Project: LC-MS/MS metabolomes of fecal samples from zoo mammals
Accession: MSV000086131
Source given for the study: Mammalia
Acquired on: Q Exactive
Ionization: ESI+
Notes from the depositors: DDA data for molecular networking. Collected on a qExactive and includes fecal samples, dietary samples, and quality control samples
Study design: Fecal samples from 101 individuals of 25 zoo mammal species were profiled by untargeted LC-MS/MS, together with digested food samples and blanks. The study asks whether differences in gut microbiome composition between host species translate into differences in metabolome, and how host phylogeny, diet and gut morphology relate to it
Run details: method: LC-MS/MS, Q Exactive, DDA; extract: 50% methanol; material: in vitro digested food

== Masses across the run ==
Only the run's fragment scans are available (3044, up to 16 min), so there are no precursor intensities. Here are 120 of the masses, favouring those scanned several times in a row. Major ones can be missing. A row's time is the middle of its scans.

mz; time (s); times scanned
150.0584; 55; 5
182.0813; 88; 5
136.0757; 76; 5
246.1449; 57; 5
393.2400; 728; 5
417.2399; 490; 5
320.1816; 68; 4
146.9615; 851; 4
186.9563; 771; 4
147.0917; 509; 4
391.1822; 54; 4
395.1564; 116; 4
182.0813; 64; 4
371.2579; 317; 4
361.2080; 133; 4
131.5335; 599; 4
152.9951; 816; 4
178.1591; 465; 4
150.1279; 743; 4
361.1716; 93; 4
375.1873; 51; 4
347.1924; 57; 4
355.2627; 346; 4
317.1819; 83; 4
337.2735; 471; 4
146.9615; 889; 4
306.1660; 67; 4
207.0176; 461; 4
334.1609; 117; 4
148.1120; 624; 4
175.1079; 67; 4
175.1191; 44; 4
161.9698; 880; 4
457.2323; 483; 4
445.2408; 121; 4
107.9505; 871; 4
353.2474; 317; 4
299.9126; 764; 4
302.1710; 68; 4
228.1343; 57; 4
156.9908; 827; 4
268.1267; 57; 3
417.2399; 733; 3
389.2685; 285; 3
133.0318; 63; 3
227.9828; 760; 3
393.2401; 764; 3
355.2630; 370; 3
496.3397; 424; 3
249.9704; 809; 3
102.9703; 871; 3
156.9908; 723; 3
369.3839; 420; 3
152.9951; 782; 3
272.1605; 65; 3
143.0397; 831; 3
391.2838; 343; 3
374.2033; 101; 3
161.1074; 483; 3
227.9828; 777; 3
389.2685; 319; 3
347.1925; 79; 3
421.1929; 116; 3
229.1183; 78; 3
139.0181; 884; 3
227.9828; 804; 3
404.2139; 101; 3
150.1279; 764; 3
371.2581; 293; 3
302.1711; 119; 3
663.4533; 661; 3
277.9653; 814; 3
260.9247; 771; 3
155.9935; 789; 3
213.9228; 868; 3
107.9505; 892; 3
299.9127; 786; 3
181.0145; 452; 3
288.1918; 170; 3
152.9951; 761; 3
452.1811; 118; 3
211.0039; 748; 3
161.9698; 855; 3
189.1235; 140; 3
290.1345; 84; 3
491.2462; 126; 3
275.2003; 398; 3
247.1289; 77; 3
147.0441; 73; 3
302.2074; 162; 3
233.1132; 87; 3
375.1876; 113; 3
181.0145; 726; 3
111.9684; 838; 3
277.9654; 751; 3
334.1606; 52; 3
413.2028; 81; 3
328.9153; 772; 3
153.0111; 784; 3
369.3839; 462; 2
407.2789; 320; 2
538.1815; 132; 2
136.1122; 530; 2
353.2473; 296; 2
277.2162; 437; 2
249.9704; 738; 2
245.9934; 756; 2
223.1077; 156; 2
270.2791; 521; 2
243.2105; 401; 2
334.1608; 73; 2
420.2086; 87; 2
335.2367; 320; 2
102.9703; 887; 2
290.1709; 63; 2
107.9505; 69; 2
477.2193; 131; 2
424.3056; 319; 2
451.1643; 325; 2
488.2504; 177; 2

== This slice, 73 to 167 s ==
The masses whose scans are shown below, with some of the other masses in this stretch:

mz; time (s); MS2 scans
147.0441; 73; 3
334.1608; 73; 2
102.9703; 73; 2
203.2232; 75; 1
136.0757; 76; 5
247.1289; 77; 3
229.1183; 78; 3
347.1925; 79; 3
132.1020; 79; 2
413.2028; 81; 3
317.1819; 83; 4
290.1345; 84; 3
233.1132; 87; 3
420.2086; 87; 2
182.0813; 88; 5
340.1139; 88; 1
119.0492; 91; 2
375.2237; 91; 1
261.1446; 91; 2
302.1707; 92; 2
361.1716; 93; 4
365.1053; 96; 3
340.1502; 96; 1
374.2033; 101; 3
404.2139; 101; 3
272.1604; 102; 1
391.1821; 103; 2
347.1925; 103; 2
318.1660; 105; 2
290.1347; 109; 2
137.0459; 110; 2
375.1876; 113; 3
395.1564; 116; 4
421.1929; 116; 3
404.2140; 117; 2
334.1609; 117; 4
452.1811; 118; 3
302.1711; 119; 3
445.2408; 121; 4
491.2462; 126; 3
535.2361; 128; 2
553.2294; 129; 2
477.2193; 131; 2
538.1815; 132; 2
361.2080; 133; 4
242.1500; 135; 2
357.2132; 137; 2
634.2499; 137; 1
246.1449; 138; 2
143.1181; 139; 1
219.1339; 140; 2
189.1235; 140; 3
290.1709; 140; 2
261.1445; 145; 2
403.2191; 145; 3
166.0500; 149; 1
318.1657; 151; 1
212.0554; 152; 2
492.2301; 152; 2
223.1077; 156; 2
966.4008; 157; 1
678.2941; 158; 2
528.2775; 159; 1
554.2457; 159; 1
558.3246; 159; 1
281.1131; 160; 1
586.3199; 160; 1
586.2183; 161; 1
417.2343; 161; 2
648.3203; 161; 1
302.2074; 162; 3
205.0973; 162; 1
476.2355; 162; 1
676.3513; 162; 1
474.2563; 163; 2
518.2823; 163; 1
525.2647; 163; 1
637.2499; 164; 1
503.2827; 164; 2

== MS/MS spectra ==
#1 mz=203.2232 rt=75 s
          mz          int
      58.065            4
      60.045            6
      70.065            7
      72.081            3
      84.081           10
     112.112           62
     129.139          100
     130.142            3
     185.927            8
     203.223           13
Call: C10H27N4+; most likely C10H26N4 as [M+H]+. No structure assigned. Estimated probability 0.99. Likely class: Organonitrogen compounds.
Peak formulas, by exact mass: 70.065 C4H8N+; 84.081 C5H10N+; 129.139 C7H17N2+ loss of C3H10N2; 203.223 precursor

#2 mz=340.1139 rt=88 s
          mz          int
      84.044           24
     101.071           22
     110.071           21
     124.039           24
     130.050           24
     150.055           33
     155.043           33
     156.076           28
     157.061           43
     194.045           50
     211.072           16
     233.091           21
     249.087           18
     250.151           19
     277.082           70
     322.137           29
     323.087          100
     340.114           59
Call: [M+H]+ of C14H17N3O7; best candidate, uncertain: Vulgaxanthin I, NC(=O)CCC(N=CC=C1C=C(C(=O)O)NC(C(=O)O)C1)C(=O)O. Estimated probability 0.67.
Peak formulas, by exact mass: 84.044 C4H6NO+; 101.071 C4H9N2O+; 110.071 C5H8N3+; 124.039 C6H6NO2+; 130.050 C5H8NO3+; 150.055 C8H8NO2+; 156.076 C6H10N3O2+; 157.061 C6H9N2O3+; 194.045 C9H8NO4+; 211.072 C9H11N2O4+; 249.087 C12H13N2O4+ loss of C2H5NO3; 277.082 C13H13N2O5+ loss of CH5NO2; 323.087 C14H15N2O7+ loss of NH3; 340.114 precursor
Chance of each structure for C14H17N3O7 [M+H]+: Vulgaxanthin I, NC(=O)CCC(N=CC=C1C=C(C(=O)O)NC(C(=O)O)C1)C(=O)O: 0.67; NC(CCC(=O)NC=CC1=CC(C(=O)O)=NC(C(=O)O)C1)C(=O)O: 0.03; not listed: 0.30

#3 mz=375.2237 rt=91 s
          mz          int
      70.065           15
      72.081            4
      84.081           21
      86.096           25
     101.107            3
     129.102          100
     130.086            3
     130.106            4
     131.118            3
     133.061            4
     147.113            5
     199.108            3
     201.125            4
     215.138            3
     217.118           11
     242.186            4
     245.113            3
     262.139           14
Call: [M+H]+ of C16H30N4O6; a weak lead is Asp-Lys-Leu, CC(C)CC(NC(=O)C(CCCCN)NC(=O)C(N)CC(=O)O)C(=O)O or something close to it. Estimated probability 0.52. Likely class: Polypeptides.
Peak formulas, by exact mass: 70.065 C4H8N+; 72.081 C4H10N+; 84.081 C5H10N+; 86.096 C5H12N+; 129.102 C6H13N2O+; 133.061 C4H9N2O3+; 147.113 C6H15N2O2+; 217.118 C9H17N2O4+; 242.186 C12H24N3O2+; 262.139 C10H20N3O5+

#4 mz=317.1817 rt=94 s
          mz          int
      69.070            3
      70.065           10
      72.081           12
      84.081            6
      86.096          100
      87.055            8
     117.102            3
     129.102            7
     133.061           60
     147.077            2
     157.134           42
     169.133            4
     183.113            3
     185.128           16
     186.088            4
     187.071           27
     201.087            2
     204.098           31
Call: [M+H]+ of C13H24N4O5; a weak lead is Ile-Ala-Asn, CCC(C)C(N)C(=O)NC(C)C(=O)NC(CC(N)=O)C(=O)O or something close to it. Estimated probability 0.51. Likely class: Polypeptides.
Peak formulas, by exact mass: 70.065 C4H8N+; 72.081 C4H10N+; 84.081 C5H10N+; 86.096 C5H12N+; 87.055 C3H7N2O+; 129.102 C6H13N2O+; 133.061 C4H9N2O3+; 157.134 C8H17N2O+; 169.133 C9H17N2O+; 185.128 C9H17N2O2+; 187.071 C7H11N2O4+; 204.098 C7H14N3O4+
Chance of each structure for C13H24N4O5 [M+H]+: Ile-Ala-Asn, CCC(C)C(N)C(=O)NC(C)C(=O)NC(CC(N)=O)C(=O)O: 0.41; not listed: 0.59

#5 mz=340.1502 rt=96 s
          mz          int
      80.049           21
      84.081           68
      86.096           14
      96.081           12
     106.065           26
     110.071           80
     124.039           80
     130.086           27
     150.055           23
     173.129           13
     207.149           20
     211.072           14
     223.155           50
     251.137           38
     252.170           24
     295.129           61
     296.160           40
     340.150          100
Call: Tentative composition C15H22N3O6+. Estimated probability 0.80.
Peak formulas, by exact mass: 80.049 C5H6N+; 84.081 C5H10N+; 86.096 C5H12N+; 96.081 C6H10N+; 106.065 C7H8N+; 110.071 C5H8N3+; 124.039 C6H6NO2+; 130.086 C6H12NO2+; 150.055 C8H8NO2+; 173.129 C8H17N2O2+; 207.149 C12H19N2O+; 211.072 C9H11N2O4+; 295.129 C14H19N2O5+ loss of CH3NO; 296.160 C14H22N3O4+ loss of CO2; 340.150 precursor
Chance of each structure: 5'-(N(6)-lysine)-tyrosylquinone, NC(CCCCNC1=CC(=O)C(=O)C=C1CC(N)C(=O)O)C(=O)O as [M+H]+: 0.14; NC(CCCCNC(=O)OCC[n+]1cccc(C(=O)O)c1)C(=O)O as [M]+ (in silico): 0.04; not listed: 0.82

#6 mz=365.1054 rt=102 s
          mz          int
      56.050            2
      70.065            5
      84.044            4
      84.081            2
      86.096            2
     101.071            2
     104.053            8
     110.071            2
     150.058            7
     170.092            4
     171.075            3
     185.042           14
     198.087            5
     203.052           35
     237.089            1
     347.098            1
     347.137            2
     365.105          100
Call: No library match. No confident formula. Precursor loses C6H10O5 to 203.052, C6H12O6 to 185.042. By mass alone: 170.092 C7H12N3O2+, 110.071 C5H8N3+, 101.071 C4H9N2O+, 86.096 C5H12N+, 84.081 C5H10N+, 84.044 C4H6NO+, 70.065 C4H8N+.

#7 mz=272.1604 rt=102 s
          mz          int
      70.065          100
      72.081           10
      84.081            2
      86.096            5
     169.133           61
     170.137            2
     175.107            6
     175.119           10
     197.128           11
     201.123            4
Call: Likely Pro-Val-Gly, CC(C)C(NC(=O)C1CCCN1)C(=O)NCC(=O)O or a close isomer (C12H21N3O4, [M+H]+). Estimated probability 0.79. Likely class: Carboxylic acids and derivatives.
Peak formulas, by exact mass: 70.065 C4H8N+; 72.081 C4H10N+; 86.096 C5H12N+; 169.133 C9H17N2O+; 175.107 C7H15N2O3+ loss of C5H7NO; 197.128 C10H17N2O2+ loss of C2H5NO2

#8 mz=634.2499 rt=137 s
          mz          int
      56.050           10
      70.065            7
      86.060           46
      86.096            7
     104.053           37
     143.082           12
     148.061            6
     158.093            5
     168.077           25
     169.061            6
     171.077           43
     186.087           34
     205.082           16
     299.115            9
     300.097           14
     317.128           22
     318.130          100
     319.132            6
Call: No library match. No confident formula. By mass alone: 171.077 C7H11N2O3+, 169.061 C7H9N2O3+, 168.077 C7H10N3O2+, 158.093 C6H12N3O2+, 148.061 C5H10NO4+, 143.082 C6H11N2O2+, 86.096 C5H12N+, 86.060 C4H8NO+, 70.065 C4H8N+, 56.050 C3H6N+.

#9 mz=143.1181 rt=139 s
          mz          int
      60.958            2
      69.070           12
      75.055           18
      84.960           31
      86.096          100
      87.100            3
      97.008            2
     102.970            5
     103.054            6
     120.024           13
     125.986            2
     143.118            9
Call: C7H15N2O+; most likely C7H14N2O as [M+H]+. No structure assigned. Estimated probability 0.89.
Peak formulas, by exact mass: 69.070 C5H9+ loss of C2H6N2O; 75.055 C2H7N2O+ loss of C5H8; 86.096 C5H12N+ loss of C2H3NO; 143.118 precursor

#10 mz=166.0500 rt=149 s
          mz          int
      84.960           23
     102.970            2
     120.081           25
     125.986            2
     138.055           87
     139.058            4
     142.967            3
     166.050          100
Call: C8H8NO3+; most likely C8H7NO3 as [M+H]+. No structure assigned. This scan alone may not settle the call. Estimated probability 0.88.
Peak formulas, by exact mass: 138.055 C7H8NO2+ loss of CO; 166.050 precursor
Chance of each structure for C8H7NO3 [M+H]+: N-(1,3-benzodioxol-5-yl)formamide, O=CNc1ccc2c(c1)OCO2: 0.08; 3-oxo-1,4-dihydropyrrolo[2,1-c][1,4]oxazine-6-carbaldehyde, O=Cc1ccc2n1CC(=O)OC2: 0.03; 6-amino-1,3-benzodioxole-5-carbaldehyde, Nc1cc2c(cc1C=O)OCO2: 0.03; not listed: 0.86

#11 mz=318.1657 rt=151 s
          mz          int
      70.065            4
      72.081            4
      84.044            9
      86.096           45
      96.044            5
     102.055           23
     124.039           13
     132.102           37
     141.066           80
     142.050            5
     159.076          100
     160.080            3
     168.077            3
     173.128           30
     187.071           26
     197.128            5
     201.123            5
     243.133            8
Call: [M+H]+ of C13H23N3O6; a weak lead is Gly-Glu-Leu, CC(C)CC(NC(=O)C(CCC(=O)O)NC(=O)CN)C(=O)O or something close to it. Estimated probability 0.51.
Peak formulas, by exact mass: 72.081 C4H10N+; 84.044 C4H6NO+; 86.096 C5H12N+; 96.044 C5H6NO+; 102.055 C4H8NO2+; 124.039 C6H6NO2+; 132.102 C6H14NO2+; 141.066 C6H9N2O2+; 142.050 C6H8NO3+; 159.076 C6H11N2O3+; 173.128 C8H17N2O2+; 187.071 C7H11N2O4+; 197.128 C10H17N2O2+; 201.123 C9H17N2O3+; 243.133 C11H19N2O4+ loss of C2H5NO2
Chance of each structure for C13H23N3O6 [M+H]+: Gly-Glu-Leu, CC(C)CC(NC(=O)C(CCC(=O)O)NC(=O)CN)C(=O)O: 0.33; Gly-Glu-Ile, CCC(C)C(NC(=O)C(CCC(=O)O)NC(=O)CN)C(=O)O: 0.09; not listed: 0.58

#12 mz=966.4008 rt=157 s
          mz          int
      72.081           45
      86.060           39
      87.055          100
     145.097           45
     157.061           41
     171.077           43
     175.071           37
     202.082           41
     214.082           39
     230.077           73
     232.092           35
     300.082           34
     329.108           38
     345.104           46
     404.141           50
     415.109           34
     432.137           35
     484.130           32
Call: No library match. No confident formula. By mass alone: 171.077 C7H11N2O3+, 157.061 C6H9N2O3+, 145.097 C6H13N2O2+, 87.055 C3H7N2O+, 86.060 C4H8NO+, 72.081 C4H10N+.

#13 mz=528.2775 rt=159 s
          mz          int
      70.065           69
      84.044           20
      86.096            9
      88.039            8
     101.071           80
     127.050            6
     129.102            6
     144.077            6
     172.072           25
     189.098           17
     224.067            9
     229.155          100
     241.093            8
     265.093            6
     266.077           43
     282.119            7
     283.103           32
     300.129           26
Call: C22H38N7O8+; most likely C22H37N7O8 as [M+H]+. No structure assigned. Estimated probability 1.00. Likely class: Polypeptides.
Peak formulas, by exact mass: 70.065 C4H8N+; 84.044 C4H6NO+; 86.096 C5H12N+; 88.039 C3H6NO2+; 101.071 C4H9N2O+; 127.050 C5H7N2O2+; 129.102 C6H13N2O+; 144.077 C5H10N3O2+; 172.072 C6H10N3O3+; 189.098 C6H13N4O3+; 224.067 C9H10N3O4+; 229.155 C11H21N2O3+; 265.093 C11H13N4O4+; 266.077 C11H12N3O5+; 282.119 C11H16N5O4+; 283.103 C11H15N4O5+; 300.129 C11H18N5O5+

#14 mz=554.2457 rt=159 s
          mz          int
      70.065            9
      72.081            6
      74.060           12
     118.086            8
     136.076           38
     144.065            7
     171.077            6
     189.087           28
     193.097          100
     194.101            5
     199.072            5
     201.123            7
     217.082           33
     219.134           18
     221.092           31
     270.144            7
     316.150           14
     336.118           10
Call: C24H36N5O10+; most likely C24H35N5O10 as [M+H]+. No structure assigned. Estimated probability 0.99. Likely class: Polypeptides.
Peak formulas, by exact mass: 70.065 C4H8N+; 72.081 C4H10N+; 74.060 C3H8NO+; 118.086 C5H12NO2+; 136.076 C8H10NO+; 144.065 C6H10NO3+; 171.077 C7H11N2O3+; 189.087 C7H13N2O4+; 193.097 C10H13N2O2+; 199.072 C8H11N2O4+; 201.123 C9H17N2O3+; 217.082 C8H13N2O5+; 219.134 C9H19N2O4+; 221.092 C11H13N2O3+; 270.144 C12H20N3O4+; 316.150 C13H22N3O6+; 336.118 C15H18N3O6+
Chance of each structure for C24H35N5O10 [M+H]+: CC(C)C(NC(=O)C(NC(=O)C(CC(=O)O)NC(=O)C(Cc1ccc(O)cc1)NC(=O)CN)C(C)O)C(=O)O (in silico): 0.19; not listed: 0.81

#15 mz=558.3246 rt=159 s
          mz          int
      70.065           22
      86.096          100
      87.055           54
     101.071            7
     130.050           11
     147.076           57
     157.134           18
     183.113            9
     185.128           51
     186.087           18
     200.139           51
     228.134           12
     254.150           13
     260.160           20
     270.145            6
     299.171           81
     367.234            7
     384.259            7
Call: C24H44N7O8+; most likely C24H43N7O8 as [M+H]+. No structure assigned. Estimated probability 1.00.
Peak formulas, by exact mass: 70.065 C4H8N+; 86.096 C5H12N+; 87.055 C3H7N2O+; 101.071 C4H9N2O+; 130.050 C5H8NO3+; 147.076 C5H11N2O3+; 157.134 C8H17N2O+; 183.113 C9H15N2O2+; 185.128 C9H17N2O2+; 186.087 C7H12N3O3+; 200.139 C9H18N3O2+; 228.134 C10H18N3O3+; 254.150 C12H20N3O3+; 260.160 C11H22N3O4+; 270.145 C12H20N3O4+; 299.171 C13H23N4O4+; 367.234 C18H31N4O4+; 384.259 C17H38NO8+

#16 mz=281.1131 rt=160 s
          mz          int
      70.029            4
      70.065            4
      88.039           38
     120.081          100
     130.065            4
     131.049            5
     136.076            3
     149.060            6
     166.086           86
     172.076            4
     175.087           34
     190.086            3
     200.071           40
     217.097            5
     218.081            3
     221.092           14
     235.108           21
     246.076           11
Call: Level 2: Asp-Phe | C13H16N2O5 | [M+H]+ | NC(CC(=O)O)C(=O)NC(Cc1ccccc1)C(=O)O.
Peak formulas, by exact mass: 70.029 C3H4NO+; 88.039 C3H6NO2+; 120.081 C8H10N+ phenylalanine immonium; 130.065 C9H8N+; 131.049 C9H7O+; 149.060 C9H9O2+ (*C(Cc1ccccc1)C(=O)O); 166.086 C9H12NO2+ (*NC(Cc1ccccc1)C(=O)O); 172.076 C11H10NO+; 175.087 C10H11N2O+; 190.086 C11H12NO2+ loss of C2H5NO3; 200.071 C12H10NO2+; 217.097 C12H13N2O2+ loss of CH2O2 + H2O; 218.081 C12H12NO3+ loss of CH5NO2; 221.092 C11H13N2O3+ (*C(N)C(=O)NC(Cc1ccccc1)C(=O)O); 235.108 C12H15N2O3+ loss of CH2O2; 246.076 C13H12NO4+ loss of H2O + NH3

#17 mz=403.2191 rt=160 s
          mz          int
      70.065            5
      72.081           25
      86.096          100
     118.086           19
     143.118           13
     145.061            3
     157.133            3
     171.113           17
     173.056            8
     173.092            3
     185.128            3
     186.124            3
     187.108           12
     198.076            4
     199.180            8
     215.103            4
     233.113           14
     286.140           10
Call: C17H31N4O7+; most likely C17H30N4O7 as [M+H]+. No structure assigned. Estimated probability 1.00. Likely class: Polypeptides.
Peak formulas, by exact mass: 70.065 C4H8N+; 72.081 C4H10N+; 86.096 C5H12N+; 118.086 C5H12NO2+; 143.118 C7H15N2O+; 171.113 C8H15N2O2+; 173.056 C6H9N2O4+; 187.108 C8H15N2O3+; 198.076 C9H12NO4+; 199.180 C11H23N2O+; 215.103 C9H15N2O4+; 233.113 C9H17N2O5+; 286.140 C12H20N3O5+
Chance of each structure for C17H30N4O7 [M+H]+: CC(C)CC(N)C(=O)NCC(=O)NC(CC(=O)O)C(=O)NC(C(=O)O)C(C)C (in silico): 0.17; not listed: 0.83

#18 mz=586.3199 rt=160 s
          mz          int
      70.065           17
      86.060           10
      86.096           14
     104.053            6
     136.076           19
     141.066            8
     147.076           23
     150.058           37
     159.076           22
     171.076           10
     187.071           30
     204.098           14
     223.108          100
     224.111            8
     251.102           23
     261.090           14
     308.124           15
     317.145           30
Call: Tentative composition C25H44N7O9+. This scan alone may not settle the call. Estimated probability 0.88.
Peak formulas, by exact mass: 70.065 C4H8N+; 86.060 C4H8NO+; 86.096 C5H12N+; 136.076 C8H10NO+; 141.066 C6H9N2O2+; 147.076 C5H11N2O3+; 159.076 C6H11N2O3+; 171.076 C7H11N2O3+; 187.071 C7H11N2O4+; 204.098 C7H14N3O4+; 223.108 C11H15N2O3+; 251.102 C12H15N2O4+; 261.090 C18H13O2+; 308.124 C14H18N3O5+; 317.145 C12H21N4O6+

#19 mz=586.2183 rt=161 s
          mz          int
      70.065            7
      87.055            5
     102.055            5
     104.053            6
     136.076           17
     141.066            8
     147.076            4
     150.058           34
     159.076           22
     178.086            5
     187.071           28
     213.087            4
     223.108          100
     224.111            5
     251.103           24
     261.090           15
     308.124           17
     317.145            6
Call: C24H36N5O10S+; most likely C24H35N5O10S as [M+H]+. No structure assigned. Estimated probability 0.97. Likely class: Polypeptides.
Peak formulas, by exact mass: 70.065 C4H8N+; 87.055 C3H7N2O+; 102.055 C4H8NO2+; 104.053 C4H10NS+; 136.076 C8H10NO+; 141.066 C6H9N2O2+; 147.076 C5H11N2O3+; 150.058 C5H12NO2S+; 159.076 C6H11N2O3+; 178.086 C10H12NO2+; 187.071 C7H11N2O4+; 213.087 C9H13N2O4+; 223.108 C11H15N2O3+; 251.103 C12H15N2O4+; 308.124 C14H18N3O5+; 317.145 C12H21N4O6+
Chance of each structure for C24H35N5O10S [M+H]+: CSCCC(NC(=O)C(CCC(=O)O)NC(=O)CNC(=O)C(Cc1ccc(O)cc1)NC(=O)C(N)CO)C(=O)O (in silico): 0.22; not listed: 0.78

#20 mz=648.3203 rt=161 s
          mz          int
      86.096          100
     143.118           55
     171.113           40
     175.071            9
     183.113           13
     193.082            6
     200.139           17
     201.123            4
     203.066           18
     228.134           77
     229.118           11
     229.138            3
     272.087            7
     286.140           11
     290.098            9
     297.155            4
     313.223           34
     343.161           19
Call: C26H46N7O12+; most likely C26H45N7O12 as [M+H]+. No structure assigned. Estimated probability 0.99. Likely class: Polypeptides.
Peak formulas, by exact mass: 86.096 C5H12N+; 143.118 C7H15N2O+; 171.113 C8H15N2O2+; 175.071 C6H11N2O4+; 183.113 C9H15N2O2+; 193.082 C6H13N2O5+; 200.139 C9H18N3O2+; 203.066 C7H11N2O5+; 228.134 C10H18N3O3+; 229.118 C10H17N2O4+; 272.087 C10H14N3O6+; 286.140 C12H20N3O5+; 290.098 C10H16N3O7+; 297.155 C12H25O8+; 313.223 C15H29N4O3+; 343.161 C14H23N4O6+

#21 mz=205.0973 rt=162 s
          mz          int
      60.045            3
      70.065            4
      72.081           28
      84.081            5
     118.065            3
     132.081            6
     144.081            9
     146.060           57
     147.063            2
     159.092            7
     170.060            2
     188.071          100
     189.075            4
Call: Level 2: Tryptophan | C11H12N2O2 | [M+H]+ | NC(Cc1c[nH]c2ccccc12)C(=O)O The spectrum does not separate it from O=C(O)CNCc1c[nH]c2ccccc12.
Peak formulas, by exact mass: 118.065 C8H8N+ loss of C3H5NO2; 132.081 C9H10N+ loss of C2H3NO2; 144.081 C10H10N+ loss of CH3NO2; 146.060 C9H8NO+ loss of C2H5NO; 159.092 C10H11N2+ loss of CH2O2; 170.060 C11H8NO+ loss of H2O + NH3; 188.071 C11H10NO2+ loss of NH3

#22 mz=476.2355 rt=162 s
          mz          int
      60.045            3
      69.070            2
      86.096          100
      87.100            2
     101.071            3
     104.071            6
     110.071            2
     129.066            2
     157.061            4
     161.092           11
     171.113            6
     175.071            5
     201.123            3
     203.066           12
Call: Ion formula C19H34N5O9+; adduct and structure open. Estimated probability 0.94.
Peak formulas, by exact mass: 86.096 C5H12N+; 104.071 C4H10NO2+; 161.092 C6H13N2O3+; 171.113 C8H15N2O2+; 175.071 C6H11N2O4+; 203.066 C7H11N2O5+

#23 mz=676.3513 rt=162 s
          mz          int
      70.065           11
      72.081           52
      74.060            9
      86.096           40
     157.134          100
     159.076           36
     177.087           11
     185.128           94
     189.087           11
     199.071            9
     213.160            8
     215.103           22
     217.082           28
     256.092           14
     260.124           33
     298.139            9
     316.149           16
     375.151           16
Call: C28H50N7O12+; most likely C28H49N7O12 as [M+H]+. No structure assigned. Estimated probability 0.97.
Peak formulas, by exact mass: 70.065 C4H8N+; 72.081 C4H10N+; 74.060 C3H8NO+; 86.096 C5H12N+; 157.134 C8H17N2O+; 159.076 C6H11N2O3+; 177.087 C6H13N2O4+; 185.128 C9H17N2O2+; 189.087 C7H13N2O4+; 199.071 C8H11N2O4+; 213.160 C11H21N2O2+; 215.103 C9H15N2O4+; 217.082 C8H13N2O5+; 256.092 C10H14N3O5+; 260.124 C10H18N3O5+; 316.149 C11H20N6O5+•

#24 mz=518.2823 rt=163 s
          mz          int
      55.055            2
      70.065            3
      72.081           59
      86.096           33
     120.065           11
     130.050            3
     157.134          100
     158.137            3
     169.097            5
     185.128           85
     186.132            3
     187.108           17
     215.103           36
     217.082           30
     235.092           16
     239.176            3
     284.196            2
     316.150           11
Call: C22H40N5O9+; most likely C22H39N5O9 as [M+H]+. No structure assigned. Estimated probability 1.00.
Peak formulas, by exact mass: 72.081 C4H10N+; 86.096 C5H12N+; 120.065 C4H10NO3+; 157.134 C8H17N2O+; 169.097 C8H13N2O2+; 185.128 C9H17N2O2+; 187.108 C8H15N2O3+; 215.103 C9H15N2O4+; 217.082 C8H13N2O5+; 235.092 C8H15N2O6+; 316.150 C13H22N3O6+
Chance of each structure for C22H39N5O9 [M+H]+: CC(C)CC(NC(=O)C(C)N)C(=O)NC(C(=O)NC(CC(=O)O)C(=O)NC(C(=O)O)C(C)O)C(C)C (in silico): 0.17; not listed: 0.83

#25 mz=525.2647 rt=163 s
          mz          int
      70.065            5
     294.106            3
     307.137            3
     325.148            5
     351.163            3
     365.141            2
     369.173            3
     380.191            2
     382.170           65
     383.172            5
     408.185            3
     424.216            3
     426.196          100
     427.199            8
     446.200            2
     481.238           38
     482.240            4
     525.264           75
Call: C21H38N6NaO8+; most likely C21H38N6O8 as [M+Na]+. No structure assigned. Estimated probability 0.99. Likely class: Polypeptides.
Peak formulas, by exact mass: 70.065 C4H8N+; 325.148 C12H22N4NaO5+; 382.170 C14H25N5NaO6+; 426.196 C16H29N5NaO7+ loss of C5H9NO; 481.238 C19H34N6NaO7+ loss of C2H4O; 525.264 precursor

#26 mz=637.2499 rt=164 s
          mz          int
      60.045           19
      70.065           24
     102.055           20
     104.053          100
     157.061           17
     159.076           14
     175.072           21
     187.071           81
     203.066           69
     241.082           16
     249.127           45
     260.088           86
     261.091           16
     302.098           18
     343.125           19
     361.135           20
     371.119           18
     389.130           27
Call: C24H41N6O12S+; most likely C24H40N6O12S as [M+H]+. No structure assigned. Estimated probability 0.97. Likely class: Carboxylic acids and derivatives.
Peak formulas, by exact mass: 60.045 C2H6NO+; 70.065 C4H8N+; 102.055 C4H8NO2+; 104.053 C4H10NS+; 157.061 C6H9N2O3+; 159.076 C6H11N2O3+; 175.072 C6H11N2O4+; 187.071 C7H11N2O4+; 203.066 C7H11N2O5+; 241.082 C10H13N2O5+; 260.088 C9H14N3O6+; 302.098 C11H16N3O7+; 343.125 C13H19N4O7+; 389.130 C14H21N4O9+

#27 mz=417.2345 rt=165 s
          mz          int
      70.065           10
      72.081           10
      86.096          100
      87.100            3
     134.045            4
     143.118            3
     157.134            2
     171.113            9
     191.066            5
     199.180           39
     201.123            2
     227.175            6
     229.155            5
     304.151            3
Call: C18H33N4O7+; most likely C18H32N4O7 as [M+H]+. No structure assigned. Estimated probability 0.95. Likely class: Polypeptides.
Peak formulas, by exact mass: 70.065 C4H8N+; 72.081 C4H10N+; 86.096 C5H12N+; 171.113 C8H15N2O2+; 191.066 C6H11N2O5+; 199.180 C11H23N2O+; 227.175 C12H23N2O2+; 229.155 C11H21N2O3+

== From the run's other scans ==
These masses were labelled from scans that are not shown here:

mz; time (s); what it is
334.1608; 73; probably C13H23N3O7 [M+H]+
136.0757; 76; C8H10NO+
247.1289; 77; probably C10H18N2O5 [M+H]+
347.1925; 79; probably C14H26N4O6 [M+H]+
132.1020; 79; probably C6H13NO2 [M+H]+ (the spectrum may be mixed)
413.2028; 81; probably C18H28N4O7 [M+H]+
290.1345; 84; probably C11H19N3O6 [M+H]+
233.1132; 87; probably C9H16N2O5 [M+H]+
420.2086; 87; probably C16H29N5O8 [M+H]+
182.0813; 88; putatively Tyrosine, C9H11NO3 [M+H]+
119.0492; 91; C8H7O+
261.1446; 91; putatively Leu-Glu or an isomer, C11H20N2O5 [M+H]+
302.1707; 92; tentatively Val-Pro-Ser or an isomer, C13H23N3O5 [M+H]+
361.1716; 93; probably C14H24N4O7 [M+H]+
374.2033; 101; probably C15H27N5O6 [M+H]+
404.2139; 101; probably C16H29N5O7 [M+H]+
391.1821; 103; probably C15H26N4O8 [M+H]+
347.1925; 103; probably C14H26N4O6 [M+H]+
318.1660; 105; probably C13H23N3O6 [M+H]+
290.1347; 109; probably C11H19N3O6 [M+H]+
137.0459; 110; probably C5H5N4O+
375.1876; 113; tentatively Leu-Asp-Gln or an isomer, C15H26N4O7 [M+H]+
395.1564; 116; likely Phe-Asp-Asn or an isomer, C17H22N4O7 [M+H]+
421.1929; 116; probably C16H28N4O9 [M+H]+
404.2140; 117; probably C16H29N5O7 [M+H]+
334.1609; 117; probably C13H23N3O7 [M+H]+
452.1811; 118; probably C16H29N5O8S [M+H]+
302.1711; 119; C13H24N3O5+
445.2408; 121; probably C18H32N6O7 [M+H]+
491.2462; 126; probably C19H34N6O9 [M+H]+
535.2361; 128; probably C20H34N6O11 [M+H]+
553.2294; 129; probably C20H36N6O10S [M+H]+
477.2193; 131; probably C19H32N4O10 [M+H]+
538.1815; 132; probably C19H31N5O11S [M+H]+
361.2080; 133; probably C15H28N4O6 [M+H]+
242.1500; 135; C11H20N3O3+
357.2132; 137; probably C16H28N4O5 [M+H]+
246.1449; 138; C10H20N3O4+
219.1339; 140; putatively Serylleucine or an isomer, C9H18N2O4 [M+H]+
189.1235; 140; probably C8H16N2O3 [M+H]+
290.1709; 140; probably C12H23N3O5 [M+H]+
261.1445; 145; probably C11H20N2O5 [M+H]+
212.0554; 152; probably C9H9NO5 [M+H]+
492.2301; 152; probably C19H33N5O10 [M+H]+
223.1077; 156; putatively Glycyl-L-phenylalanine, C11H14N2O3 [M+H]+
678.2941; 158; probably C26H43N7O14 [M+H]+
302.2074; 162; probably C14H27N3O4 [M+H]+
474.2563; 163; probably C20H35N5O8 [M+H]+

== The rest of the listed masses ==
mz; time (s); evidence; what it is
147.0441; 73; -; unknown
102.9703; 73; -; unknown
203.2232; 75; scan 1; probably C10H26N4 [M+H]+
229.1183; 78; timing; probably [M+H-H2O]+ of the molecule that gives 247.1289 (C10H18N2O5)
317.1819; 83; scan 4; tentatively Ile-Ala-Asn or an isomer, C13H24N4O5 [M+H]+
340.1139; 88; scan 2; tentatively Vulgaxanthin I, C14H17N3O7 [M+H]+
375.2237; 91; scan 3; tentatively Asp-Lys-Leu or an isomer, C16H30N4O6 [M+H]+
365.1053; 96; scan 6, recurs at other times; unknown (perhaps background, or a peak's tail)
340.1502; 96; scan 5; tentatively C15H22N3O6+
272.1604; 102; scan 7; likely Pro-Val-Gly or an isomer, C12H21N3O4 [M+H]+
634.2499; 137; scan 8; unknown
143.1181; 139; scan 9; probably C7H14N2O [M+H]+
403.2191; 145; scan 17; probably C17H30N4O7 [M+H]+
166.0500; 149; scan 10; probably C8H7NO3 [M+H]+
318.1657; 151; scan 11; tentatively Gly-Glu-Leu or an isomer, C13H23N3O6 [M+H]+
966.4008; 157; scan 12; unknown
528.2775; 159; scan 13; probably C22H37N7O8 [M+H]+
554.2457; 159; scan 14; probably C24H35N5O10 [M+H]+
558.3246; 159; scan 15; probably C24H43N7O8 [M+H]+
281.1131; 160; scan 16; putatively Asp-Phe, C13H16N2O5 [M+H]+
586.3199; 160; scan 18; tentatively C25H44N7O9+
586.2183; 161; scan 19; probably C24H35N5O10S [M+H]+
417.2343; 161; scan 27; probably C18H32N4O7 [M+H]+
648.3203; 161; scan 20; probably C26H45N7O12 [M+H]+
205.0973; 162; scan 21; putatively Tryptophan or an isomer, C11H12N2O2 [M+H]+
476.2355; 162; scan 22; C19H34N5O9+
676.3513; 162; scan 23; probably C28H49N7O12 [M+H]+
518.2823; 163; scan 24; probably C22H39N5O9 [M+H]+
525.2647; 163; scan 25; probably C21H38N6O8 [M+Na]+
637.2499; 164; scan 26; probably C24H40N6O12S [M+H]+
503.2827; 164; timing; probably [M+H]+ of the molecule that gives 525.2647 (C21H38N6O8)

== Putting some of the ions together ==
- At 77 s, 2 masses probably come from one molecule, C10H18N2O5: 247.1289 [M+H]+ and 229.1183 [M+H-H2O]+.
- At 163 s, 2 masses probably come from one molecule, C21H38N6O8: 525.2647 [M+Na]+ and 503.2827 [M+H]+.